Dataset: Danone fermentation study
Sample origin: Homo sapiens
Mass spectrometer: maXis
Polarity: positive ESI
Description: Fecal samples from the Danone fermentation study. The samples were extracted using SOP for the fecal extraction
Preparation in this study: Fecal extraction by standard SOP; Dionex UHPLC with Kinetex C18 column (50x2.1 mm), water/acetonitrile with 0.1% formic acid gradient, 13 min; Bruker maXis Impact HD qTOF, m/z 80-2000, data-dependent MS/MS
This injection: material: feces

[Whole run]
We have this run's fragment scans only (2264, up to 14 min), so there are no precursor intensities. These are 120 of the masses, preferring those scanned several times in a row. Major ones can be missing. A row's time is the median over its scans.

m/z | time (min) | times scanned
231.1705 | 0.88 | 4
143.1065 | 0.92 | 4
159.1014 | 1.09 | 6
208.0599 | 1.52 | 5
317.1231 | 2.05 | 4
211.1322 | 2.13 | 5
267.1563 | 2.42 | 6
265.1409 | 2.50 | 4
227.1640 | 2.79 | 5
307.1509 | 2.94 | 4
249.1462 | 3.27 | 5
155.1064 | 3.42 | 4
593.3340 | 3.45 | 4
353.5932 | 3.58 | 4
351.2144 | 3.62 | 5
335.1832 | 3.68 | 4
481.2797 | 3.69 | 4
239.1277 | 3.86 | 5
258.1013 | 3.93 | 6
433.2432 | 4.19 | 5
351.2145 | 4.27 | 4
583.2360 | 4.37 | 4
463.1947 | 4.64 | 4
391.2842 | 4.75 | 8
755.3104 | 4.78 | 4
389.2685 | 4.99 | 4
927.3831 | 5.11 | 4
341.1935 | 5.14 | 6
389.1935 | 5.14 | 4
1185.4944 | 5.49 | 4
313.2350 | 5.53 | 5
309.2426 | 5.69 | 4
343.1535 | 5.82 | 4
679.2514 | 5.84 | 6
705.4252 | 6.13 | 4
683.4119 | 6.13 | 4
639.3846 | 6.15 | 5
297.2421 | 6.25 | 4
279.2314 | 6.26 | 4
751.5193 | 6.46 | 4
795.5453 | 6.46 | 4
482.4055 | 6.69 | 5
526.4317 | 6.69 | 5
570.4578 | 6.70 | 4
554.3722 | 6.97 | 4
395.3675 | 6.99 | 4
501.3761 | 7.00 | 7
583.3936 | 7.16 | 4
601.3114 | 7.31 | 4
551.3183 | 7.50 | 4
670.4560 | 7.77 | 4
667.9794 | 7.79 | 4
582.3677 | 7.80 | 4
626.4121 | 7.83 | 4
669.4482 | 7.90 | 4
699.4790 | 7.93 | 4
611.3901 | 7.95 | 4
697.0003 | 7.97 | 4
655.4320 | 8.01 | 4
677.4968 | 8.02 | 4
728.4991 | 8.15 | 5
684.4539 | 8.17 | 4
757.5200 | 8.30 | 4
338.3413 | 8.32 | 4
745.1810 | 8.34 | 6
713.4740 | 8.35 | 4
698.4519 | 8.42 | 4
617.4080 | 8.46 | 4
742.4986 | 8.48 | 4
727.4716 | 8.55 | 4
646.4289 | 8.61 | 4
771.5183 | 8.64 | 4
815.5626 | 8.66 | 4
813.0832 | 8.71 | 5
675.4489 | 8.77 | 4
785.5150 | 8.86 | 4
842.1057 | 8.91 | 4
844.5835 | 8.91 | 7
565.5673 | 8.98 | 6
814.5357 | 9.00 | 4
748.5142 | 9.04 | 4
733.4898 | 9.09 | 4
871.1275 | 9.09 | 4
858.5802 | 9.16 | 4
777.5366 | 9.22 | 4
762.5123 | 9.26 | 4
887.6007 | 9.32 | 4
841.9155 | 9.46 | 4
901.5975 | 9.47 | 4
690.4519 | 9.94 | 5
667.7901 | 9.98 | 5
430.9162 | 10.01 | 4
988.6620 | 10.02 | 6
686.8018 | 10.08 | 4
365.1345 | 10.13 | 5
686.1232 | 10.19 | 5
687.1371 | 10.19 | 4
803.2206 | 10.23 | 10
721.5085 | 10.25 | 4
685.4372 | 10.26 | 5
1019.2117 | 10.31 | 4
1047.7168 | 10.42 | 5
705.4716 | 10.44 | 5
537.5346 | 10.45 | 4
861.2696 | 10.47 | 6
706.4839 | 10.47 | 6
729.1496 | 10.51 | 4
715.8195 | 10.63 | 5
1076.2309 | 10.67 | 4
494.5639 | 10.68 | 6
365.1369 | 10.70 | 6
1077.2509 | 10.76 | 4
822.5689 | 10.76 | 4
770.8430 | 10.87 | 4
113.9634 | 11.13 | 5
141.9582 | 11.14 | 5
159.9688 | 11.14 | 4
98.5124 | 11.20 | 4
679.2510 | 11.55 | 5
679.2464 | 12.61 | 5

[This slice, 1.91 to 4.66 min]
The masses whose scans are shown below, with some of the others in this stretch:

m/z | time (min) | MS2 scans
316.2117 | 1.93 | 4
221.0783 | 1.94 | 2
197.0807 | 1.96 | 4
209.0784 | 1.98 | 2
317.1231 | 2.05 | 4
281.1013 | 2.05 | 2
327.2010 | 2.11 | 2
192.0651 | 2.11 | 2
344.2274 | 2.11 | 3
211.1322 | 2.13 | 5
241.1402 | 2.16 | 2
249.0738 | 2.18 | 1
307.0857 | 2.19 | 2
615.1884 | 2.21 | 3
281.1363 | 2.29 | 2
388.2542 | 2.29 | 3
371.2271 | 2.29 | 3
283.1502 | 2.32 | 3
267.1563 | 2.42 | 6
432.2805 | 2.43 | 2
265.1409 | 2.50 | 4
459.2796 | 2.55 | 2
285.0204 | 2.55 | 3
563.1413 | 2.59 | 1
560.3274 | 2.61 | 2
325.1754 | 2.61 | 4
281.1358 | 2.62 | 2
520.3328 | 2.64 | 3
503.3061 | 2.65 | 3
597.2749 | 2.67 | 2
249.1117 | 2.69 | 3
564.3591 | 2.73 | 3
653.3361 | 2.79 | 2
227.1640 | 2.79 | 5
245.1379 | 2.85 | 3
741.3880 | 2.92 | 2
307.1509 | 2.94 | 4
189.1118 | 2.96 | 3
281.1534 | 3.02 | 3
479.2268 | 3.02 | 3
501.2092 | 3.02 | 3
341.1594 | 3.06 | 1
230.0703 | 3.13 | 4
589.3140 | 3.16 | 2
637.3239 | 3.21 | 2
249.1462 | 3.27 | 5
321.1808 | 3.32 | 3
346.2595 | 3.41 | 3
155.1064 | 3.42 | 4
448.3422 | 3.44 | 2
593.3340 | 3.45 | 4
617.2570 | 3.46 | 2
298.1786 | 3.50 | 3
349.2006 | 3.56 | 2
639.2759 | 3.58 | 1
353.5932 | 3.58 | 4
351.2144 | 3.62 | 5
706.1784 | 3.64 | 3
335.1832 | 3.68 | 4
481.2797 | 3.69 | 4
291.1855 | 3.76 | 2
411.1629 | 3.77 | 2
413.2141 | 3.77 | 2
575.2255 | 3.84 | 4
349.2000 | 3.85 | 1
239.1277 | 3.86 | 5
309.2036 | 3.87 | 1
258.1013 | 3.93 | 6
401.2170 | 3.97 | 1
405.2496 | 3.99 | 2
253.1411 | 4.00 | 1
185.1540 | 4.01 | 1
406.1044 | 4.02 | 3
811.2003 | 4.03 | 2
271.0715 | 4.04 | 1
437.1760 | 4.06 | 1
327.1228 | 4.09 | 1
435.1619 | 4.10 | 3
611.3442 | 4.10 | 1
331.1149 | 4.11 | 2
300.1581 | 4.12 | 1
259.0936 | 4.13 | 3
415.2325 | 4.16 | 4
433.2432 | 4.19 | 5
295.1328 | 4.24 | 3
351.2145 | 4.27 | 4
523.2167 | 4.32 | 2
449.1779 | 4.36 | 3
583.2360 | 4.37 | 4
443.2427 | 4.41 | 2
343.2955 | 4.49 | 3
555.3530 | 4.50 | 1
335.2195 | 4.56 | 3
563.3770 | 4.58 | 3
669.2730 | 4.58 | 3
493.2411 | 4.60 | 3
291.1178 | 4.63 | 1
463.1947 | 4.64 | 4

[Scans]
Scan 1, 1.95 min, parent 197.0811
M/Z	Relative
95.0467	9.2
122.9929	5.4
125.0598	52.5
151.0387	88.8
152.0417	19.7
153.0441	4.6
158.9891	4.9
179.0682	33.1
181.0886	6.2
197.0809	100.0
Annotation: Mass differences fit C2H6O to 151.0387. Ion C10H13O4+, likely [M+H]+ of C10H12O4; structure open. This scan alone may not settle the call.
Candidates for C10H12O4 [M+H]+, with the chance of each:
beta-Hydroxypropiovanillone, COc1cc(C(=O)CCO)ccc1O (31%)
Ethyl vanillate, CCOC(=O)c1ccc(O)c(OC)c1 (7%)
2,4'-dihydroxy-3'-methoxypropiophenone, COc1cc(C(=O)C(C)O)ccc1O (3%)
other (59%)

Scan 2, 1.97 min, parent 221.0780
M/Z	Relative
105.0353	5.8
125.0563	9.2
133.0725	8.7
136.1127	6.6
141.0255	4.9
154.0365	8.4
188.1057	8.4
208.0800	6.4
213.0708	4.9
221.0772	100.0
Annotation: Ion formula probably C10H14NaO4+. This scan alone may not settle the call.

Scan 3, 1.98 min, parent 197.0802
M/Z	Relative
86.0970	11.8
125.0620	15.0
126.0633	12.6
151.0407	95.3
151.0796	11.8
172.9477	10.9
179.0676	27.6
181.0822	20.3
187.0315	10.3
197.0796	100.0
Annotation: No confident formula. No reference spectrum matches.

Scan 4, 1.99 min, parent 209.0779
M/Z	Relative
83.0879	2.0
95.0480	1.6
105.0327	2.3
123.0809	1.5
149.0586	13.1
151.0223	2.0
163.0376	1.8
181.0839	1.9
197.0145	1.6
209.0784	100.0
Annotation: Ion formula C9H14NaO4+; adduct and structure open. This scan alone may not settle the call.

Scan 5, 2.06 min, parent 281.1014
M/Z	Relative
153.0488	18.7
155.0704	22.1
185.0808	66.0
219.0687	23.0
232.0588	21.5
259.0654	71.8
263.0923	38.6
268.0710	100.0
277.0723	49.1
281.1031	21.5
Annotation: Ion formula probably C14H17O6+. This scan alone may not settle the call. Much of the strong signal is not assigned to this ion.

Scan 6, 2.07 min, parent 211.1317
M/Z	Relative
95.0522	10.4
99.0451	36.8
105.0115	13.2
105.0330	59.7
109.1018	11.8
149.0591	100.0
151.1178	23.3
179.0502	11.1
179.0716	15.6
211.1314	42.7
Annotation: Ion C12H19O3+, likely [M+H]+ of C12H18O3; structure open. This scan alone may not settle the call.
Candidates for C12H18O3 [M+H]+, with the chance of each:
CC(=O)C=CC1C2(C)CC(O)CC1(C)O2 (10%)
other (90%)

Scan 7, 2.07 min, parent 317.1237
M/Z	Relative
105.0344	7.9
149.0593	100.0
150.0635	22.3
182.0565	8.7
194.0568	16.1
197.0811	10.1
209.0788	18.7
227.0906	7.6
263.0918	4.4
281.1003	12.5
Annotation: Ion formula probably C14H21O8+. May be an in-source fragment.

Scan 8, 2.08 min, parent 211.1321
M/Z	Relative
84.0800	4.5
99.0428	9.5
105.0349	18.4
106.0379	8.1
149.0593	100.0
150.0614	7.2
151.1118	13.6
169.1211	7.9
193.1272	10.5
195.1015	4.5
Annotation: Mass differences fit C2H4O2 to 151.1118. Fragments: 151.1118 C10H15O+, 149.0593 C9H9O2+. Ion formula probably C12H19O3+.

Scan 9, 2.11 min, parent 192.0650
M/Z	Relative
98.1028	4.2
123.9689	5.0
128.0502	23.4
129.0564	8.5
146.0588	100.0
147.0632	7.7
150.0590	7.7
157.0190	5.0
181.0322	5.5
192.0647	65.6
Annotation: Mass differences fit CH2O2 to 146.0588. Ion C10H10NO3+, likely [M+H]+ of C10H9NO3; structure open. This scan alone may not settle the call.
Candidates for C10H9NO3 [M+H]+, with the chance of each:
5-hydroxyindole-3-acetic acid, O=C(O)Cc1c[nH]c2ccc(O)cc12 (27%)
other (73%)

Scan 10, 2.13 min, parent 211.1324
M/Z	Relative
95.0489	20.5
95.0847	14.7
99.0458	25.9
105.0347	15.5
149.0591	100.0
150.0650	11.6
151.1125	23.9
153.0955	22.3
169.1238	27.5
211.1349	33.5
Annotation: Ion C12H19O3+, likely [M+H]+ of C12H18O3; structure open. This scan alone may not settle the call.

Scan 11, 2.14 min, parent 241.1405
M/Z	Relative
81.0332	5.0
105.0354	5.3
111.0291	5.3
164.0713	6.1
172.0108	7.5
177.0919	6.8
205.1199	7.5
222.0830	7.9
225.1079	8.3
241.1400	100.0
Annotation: Mass differences fit 2 H2O to 205.1199. Ion formula probably C11H22NaO4+. This scan alone may not settle the call.

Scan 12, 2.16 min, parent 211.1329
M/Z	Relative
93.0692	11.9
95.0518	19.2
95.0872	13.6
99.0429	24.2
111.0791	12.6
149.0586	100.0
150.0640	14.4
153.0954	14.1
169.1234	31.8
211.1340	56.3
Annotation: By mass alone: 93.0692 C7H9+. No confident formula. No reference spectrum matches.

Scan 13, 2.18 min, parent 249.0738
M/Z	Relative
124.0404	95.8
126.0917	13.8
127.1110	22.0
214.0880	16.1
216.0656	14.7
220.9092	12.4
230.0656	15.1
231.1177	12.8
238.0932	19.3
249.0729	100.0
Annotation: Ion formula C11H14NaO5+; adduct and structure open. This ion alone may not settle the call. Much of the strong signal is not assigned to this ion.

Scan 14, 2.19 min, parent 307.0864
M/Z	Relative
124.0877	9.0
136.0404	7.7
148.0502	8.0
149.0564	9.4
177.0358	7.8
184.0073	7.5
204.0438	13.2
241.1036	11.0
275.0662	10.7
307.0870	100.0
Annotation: Ion formula C13H15N4O3S+; adduct and structure open. This scan alone may not settle the call.

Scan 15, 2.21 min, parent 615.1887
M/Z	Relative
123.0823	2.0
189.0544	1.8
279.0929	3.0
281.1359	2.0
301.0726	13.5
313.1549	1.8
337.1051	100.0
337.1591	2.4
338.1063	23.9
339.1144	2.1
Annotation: No confident formula. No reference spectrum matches.

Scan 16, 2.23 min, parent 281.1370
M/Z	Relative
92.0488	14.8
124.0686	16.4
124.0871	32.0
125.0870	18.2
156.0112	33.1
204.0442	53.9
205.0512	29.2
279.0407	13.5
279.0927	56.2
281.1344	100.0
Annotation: By mass alone: 92.0488 C6H6N+. No confident formula. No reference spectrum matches.

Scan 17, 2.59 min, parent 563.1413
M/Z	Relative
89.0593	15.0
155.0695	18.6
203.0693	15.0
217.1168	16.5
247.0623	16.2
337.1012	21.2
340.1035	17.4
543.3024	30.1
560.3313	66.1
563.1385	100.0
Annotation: By mass alone: 89.0593 C4H9O2+. Often a marker: 89.0593 (polyethylene glycol unit); isomers are possible. No confident formula. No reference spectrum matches.

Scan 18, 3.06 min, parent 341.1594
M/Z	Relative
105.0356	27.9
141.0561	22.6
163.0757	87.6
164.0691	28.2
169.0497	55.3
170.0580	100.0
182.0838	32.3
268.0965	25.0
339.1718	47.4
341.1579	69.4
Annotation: Ion formula probably C17H25O7+. This scan alone may not settle the call.

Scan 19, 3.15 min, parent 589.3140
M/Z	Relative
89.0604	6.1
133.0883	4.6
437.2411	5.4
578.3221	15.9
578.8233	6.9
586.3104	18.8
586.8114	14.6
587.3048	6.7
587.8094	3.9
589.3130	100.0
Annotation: By mass alone: 89.0604 C4H9O2+. Often a marker: 89.0604 (polyethylene glycol unit); isomers are possible. No confident formula. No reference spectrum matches.

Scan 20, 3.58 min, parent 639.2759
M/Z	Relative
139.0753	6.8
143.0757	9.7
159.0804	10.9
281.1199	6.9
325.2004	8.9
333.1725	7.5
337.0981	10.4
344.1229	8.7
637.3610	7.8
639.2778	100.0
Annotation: Ion formula probably C33H44NaO11+. This ion alone may not settle the call.

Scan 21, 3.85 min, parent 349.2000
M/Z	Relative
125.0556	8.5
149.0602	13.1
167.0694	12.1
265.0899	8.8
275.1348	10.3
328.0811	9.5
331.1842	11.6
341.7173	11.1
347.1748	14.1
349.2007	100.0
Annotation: Assigned product ions: 167.0694 C9H11O3+, 149.0602 C9H9O2+. Ion formula probably C20H29O5+.

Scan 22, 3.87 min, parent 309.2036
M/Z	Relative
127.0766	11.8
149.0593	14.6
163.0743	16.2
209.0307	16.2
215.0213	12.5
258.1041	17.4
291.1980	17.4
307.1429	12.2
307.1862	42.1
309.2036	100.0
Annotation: Ion formula probably C16H30NaO4+.

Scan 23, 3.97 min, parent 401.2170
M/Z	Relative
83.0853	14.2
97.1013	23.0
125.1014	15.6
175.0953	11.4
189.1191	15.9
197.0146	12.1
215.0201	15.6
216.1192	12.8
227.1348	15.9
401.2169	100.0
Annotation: Assigned ions: 175.0953 C8H15O4+, 97.1013 C7H13+, 83.0853 C6H11+. Ion formula probably C20H33O8+.

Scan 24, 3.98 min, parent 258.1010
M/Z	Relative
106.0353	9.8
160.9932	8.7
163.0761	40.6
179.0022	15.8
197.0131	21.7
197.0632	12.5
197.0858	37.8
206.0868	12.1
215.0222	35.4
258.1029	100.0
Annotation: No confident formula. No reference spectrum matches.

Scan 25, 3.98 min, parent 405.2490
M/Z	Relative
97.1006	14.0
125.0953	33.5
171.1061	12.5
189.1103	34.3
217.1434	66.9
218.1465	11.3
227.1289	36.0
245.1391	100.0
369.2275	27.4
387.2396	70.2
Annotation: Mass differences fit 2 H2O to 369.2275. Ion formula probably C20H37O8+. This scan alone may not settle the call.

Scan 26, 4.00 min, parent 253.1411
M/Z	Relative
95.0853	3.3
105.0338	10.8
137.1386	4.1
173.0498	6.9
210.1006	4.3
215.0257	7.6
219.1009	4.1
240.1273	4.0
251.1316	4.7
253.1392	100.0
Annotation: Ion formula probably C12H22NaO4+. This scan alone may not settle the call.

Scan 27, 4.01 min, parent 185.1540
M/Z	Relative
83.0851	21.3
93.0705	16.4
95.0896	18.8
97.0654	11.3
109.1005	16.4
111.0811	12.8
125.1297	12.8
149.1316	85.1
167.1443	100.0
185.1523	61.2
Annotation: Mass differences fit 2 H2O to 149.1316. Ion formula C11H21O2+; adduct and structure open. Class: Lactones.

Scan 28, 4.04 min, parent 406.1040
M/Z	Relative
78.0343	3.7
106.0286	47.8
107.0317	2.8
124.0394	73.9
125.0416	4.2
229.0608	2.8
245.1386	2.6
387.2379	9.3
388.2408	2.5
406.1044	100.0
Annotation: By mass alone: 124.0394 C6H6NO2+, 78.0343 C5H4N+. Candidate ion formulas, none certain: C16H19F3N3O4S+, score 0.90. If right, neutral C16H18F3N3O4S, [M+H]+. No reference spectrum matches.

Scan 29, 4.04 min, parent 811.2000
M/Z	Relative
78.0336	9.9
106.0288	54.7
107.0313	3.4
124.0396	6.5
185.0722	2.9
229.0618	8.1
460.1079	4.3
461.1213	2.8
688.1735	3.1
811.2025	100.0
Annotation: [M+H]+ of C42H30N6O12, probably inositol hexanicotinate, O=C(OC1C(OC(=O)c2cccnc2)C(OC(=O)c2cccnc2)C(OC(=O)c2cccnc2)C(OC(=O)c2cccnc2)C1OC(=O)c1cccnc1)c1cccnc1.
Candidates for C42H30N6O12 [M+H]+, with the chance of each:
inositol hexanicotinate, O=C(OC1C(OC(=O)c2cccnc2)C(OC(=O)c2cccnc2)C(OC(=O)c2cccnc2)C(OC(=O)c2cccnc2)C1OC(=O)c1cccnc1)c1cccnc1 (79%)
other (21%)

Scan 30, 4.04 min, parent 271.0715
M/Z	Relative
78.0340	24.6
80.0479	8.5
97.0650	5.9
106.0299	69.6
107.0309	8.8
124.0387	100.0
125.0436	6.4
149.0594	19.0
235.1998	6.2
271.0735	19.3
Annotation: By mass alone: 97.0650 C6H9O+, 78.0340 C5H4N+. No confident formula. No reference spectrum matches.

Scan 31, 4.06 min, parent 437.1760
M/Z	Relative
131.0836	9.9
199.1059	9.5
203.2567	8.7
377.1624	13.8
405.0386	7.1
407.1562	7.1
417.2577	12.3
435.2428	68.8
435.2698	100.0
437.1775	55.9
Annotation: Ion formula probably C20H30NaO9+. This scan alone may not settle the call. Much of the strong signal is not assigned to this ion.

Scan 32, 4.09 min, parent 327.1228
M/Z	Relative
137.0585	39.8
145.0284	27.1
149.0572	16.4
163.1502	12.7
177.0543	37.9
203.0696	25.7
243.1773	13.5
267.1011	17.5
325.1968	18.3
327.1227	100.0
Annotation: Mass differences fit C2H4O2 to 267.1011. Ion C19H19O5+, likely [M+H]+ of C19H18O5; structure open.

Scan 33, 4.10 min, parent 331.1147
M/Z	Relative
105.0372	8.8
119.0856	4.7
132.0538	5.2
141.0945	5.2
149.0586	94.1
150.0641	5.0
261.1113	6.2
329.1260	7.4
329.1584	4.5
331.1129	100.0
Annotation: Fragments: 261.1113 C15H17O4+, 149.0586 C9H9O2+, 119.0856 C9H11+. Ion formula probably C16H20NaO6+.

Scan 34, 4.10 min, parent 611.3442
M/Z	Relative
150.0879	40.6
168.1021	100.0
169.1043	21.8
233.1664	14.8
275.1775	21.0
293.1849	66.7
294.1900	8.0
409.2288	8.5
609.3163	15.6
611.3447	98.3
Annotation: Ion C33H47N4O7+, likely [M+H]+ of C33H46N4O7; structure open. Class: Tetrapyrroles and derivatives. This scan alone may not settle the call.

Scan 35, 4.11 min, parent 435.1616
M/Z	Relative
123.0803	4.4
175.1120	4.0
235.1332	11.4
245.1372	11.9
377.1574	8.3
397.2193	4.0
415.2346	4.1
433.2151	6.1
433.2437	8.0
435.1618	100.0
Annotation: Ion formula probably C20H28NaO9+. This scan alone may not settle the call.

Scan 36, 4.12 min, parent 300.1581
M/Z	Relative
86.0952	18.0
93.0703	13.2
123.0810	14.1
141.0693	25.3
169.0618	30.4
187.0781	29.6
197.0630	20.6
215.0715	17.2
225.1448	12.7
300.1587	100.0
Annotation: Ion formula C18H22NO3+; adduct and structure open. This scan alone may not settle the call.

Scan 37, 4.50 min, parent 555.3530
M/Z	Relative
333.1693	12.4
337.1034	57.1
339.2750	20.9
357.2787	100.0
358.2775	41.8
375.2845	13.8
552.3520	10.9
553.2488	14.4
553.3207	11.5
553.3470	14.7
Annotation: Ion formula C30H51O9+; adduct and structure open. This scan alone may not settle the call. Much of the strong signal is not assigned to this ion.

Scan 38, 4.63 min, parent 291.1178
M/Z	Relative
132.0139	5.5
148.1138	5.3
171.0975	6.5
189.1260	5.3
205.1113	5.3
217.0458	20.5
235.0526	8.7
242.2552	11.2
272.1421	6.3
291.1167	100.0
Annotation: No confident formula. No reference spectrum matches.

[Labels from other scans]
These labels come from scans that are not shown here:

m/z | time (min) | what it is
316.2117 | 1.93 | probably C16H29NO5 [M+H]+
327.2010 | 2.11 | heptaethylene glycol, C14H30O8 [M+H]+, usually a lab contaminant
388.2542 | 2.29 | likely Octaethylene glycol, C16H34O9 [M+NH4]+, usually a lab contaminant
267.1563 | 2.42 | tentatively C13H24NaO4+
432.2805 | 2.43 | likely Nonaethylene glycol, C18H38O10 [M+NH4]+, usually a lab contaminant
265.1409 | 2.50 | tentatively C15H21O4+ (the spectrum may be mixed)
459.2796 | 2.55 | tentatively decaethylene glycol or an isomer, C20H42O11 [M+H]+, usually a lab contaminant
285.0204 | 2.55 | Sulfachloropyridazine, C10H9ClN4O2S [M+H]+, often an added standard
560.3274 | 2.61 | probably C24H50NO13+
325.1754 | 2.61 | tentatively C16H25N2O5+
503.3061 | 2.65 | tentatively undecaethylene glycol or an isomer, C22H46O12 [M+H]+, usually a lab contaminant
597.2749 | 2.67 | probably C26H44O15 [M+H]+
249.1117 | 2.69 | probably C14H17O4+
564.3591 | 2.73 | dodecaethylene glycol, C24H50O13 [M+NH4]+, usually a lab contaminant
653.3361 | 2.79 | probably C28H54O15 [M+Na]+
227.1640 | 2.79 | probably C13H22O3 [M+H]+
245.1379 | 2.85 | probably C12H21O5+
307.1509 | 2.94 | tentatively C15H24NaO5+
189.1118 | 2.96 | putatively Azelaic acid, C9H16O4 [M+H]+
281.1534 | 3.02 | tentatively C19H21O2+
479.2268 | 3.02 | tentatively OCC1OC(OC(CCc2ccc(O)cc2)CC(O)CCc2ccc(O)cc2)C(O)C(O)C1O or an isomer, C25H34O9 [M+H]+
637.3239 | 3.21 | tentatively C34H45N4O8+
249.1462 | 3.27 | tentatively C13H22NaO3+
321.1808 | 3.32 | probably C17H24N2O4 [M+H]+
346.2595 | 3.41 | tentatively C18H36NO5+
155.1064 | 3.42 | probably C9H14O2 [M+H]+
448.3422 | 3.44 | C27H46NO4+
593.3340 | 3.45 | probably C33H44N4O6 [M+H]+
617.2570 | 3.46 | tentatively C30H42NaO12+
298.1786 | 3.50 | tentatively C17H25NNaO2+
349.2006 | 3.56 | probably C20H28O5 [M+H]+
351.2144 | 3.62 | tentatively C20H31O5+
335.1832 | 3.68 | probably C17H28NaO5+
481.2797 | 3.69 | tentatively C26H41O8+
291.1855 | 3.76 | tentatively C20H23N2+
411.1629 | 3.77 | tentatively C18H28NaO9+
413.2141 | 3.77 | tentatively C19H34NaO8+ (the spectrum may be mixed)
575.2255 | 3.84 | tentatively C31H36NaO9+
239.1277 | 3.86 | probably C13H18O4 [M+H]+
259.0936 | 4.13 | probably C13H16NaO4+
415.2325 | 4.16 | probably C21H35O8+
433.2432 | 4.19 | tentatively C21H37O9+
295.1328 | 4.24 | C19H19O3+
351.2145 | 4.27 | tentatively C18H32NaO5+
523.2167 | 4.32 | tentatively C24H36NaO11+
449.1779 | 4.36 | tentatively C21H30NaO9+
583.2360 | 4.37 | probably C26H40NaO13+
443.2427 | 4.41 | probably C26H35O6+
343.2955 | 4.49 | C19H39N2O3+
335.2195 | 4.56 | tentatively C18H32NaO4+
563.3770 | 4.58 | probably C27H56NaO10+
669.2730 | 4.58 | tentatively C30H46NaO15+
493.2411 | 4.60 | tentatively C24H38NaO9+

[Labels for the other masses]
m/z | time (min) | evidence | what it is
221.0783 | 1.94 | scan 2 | tentatively C10H14NaO4+
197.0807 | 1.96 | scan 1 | probably C10H12O4 [M+H]+
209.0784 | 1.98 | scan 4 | probably C9H14NaO4+
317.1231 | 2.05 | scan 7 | tentatively C14H21O8+
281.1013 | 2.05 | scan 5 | tentatively C14H17O6+ (the spectrum may be mixed)
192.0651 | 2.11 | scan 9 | probably C10H9NO3 [M+H]+
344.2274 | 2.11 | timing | probably [M+NH4]+ of the molecule that gives 327.2010 (heptaethylene glycol), usually a lab contaminant
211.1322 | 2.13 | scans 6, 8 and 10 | probably C12H18O3 [M+H]+
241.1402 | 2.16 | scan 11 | tentatively C11H22NaO4+
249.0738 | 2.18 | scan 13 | probably C11H14NaO5+ (the spectrum may be mixed)
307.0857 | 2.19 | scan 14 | probably C13H15N4O3S+
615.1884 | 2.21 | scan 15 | unlabelled
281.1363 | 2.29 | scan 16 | unlabelled
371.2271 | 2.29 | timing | probably [M+H]+ of the molecule that gives 388.2542 (likely Octaethylene glycol), usually a lab contaminant
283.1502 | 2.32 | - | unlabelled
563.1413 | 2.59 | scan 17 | unlabelled
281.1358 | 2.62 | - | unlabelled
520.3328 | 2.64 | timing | probably [M+NH4]+ of the molecule that gives 503.3061 (tentatively undecaethylene glycol or an isomer), usually a lab contaminant
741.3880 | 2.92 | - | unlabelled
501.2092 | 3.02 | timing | probably [M+Na]+ of the molecule that gives 479.2268 (C25H34O9)
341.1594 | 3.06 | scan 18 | tentatively C17H25O7+
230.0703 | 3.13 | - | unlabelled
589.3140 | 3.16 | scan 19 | unlabelled
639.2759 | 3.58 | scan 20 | tentatively C33H44NaO11+
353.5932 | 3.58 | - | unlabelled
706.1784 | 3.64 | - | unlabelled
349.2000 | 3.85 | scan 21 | tentatively C20H29O5+
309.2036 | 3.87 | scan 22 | tentatively C16H30NaO4+
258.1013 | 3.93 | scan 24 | unlabelled
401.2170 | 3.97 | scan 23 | tentatively C20H33O8+
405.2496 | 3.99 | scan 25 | tentatively C20H37O8+
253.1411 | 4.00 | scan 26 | tentatively C12H22NaO4+
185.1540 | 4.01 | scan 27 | C11H21O2+
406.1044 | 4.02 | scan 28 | unlabelled
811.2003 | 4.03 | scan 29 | likely inositol hexanicotinate, C42H30N6O12 [M+H]+
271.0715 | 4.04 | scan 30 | unlabelled
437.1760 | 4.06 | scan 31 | tentatively C20H30NaO9+ (the spectrum may be mixed)
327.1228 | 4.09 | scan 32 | probably C19H18O5 [M+H]+
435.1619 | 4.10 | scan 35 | tentatively C20H28NaO9+
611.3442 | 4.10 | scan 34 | probably C33H46N4O7 [M+H]+
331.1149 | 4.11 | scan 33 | tentatively C16H20NaO6+
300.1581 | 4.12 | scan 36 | probably C18H22NO3+
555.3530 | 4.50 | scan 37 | probably C30H51O9+ (the spectrum may be mixed)
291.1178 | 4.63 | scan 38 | unlabelled
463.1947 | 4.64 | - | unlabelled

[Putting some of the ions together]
- At 2.11 min, 2 masses probably come from one molecule, heptaethylene glycol (C14H30O8), usually a lab contaminant: 327.2010 [M+H]+ and 344.2274 [M+NH4]+.
- At 2.29 min, 2 masses probably come from one molecule, likely Octaethylene glycol (C16H34O9), usually a lab contaminant: 388.2542 [M+NH4]+ and 371.2271 [M+H]+.
- At 2.65 min, 2 masses probably come from one molecule, tentatively undecaethylene glycol or an isomer (C22H46O12), usually a lab contaminant: 503.3061 [M+H]+ and 520.3328 [M+NH4]+.
- At 3.02 min, 2 masses probably come from one molecule, tentatively OCC1OC(OC(CCc2ccc(O)cc2)CC(O)CCc2ccc(O)cc2)C(O)C(O)C1O or an isomer (C25H34O9): 479.2268 [M+H]+ and 501.2092 [M+Na]+.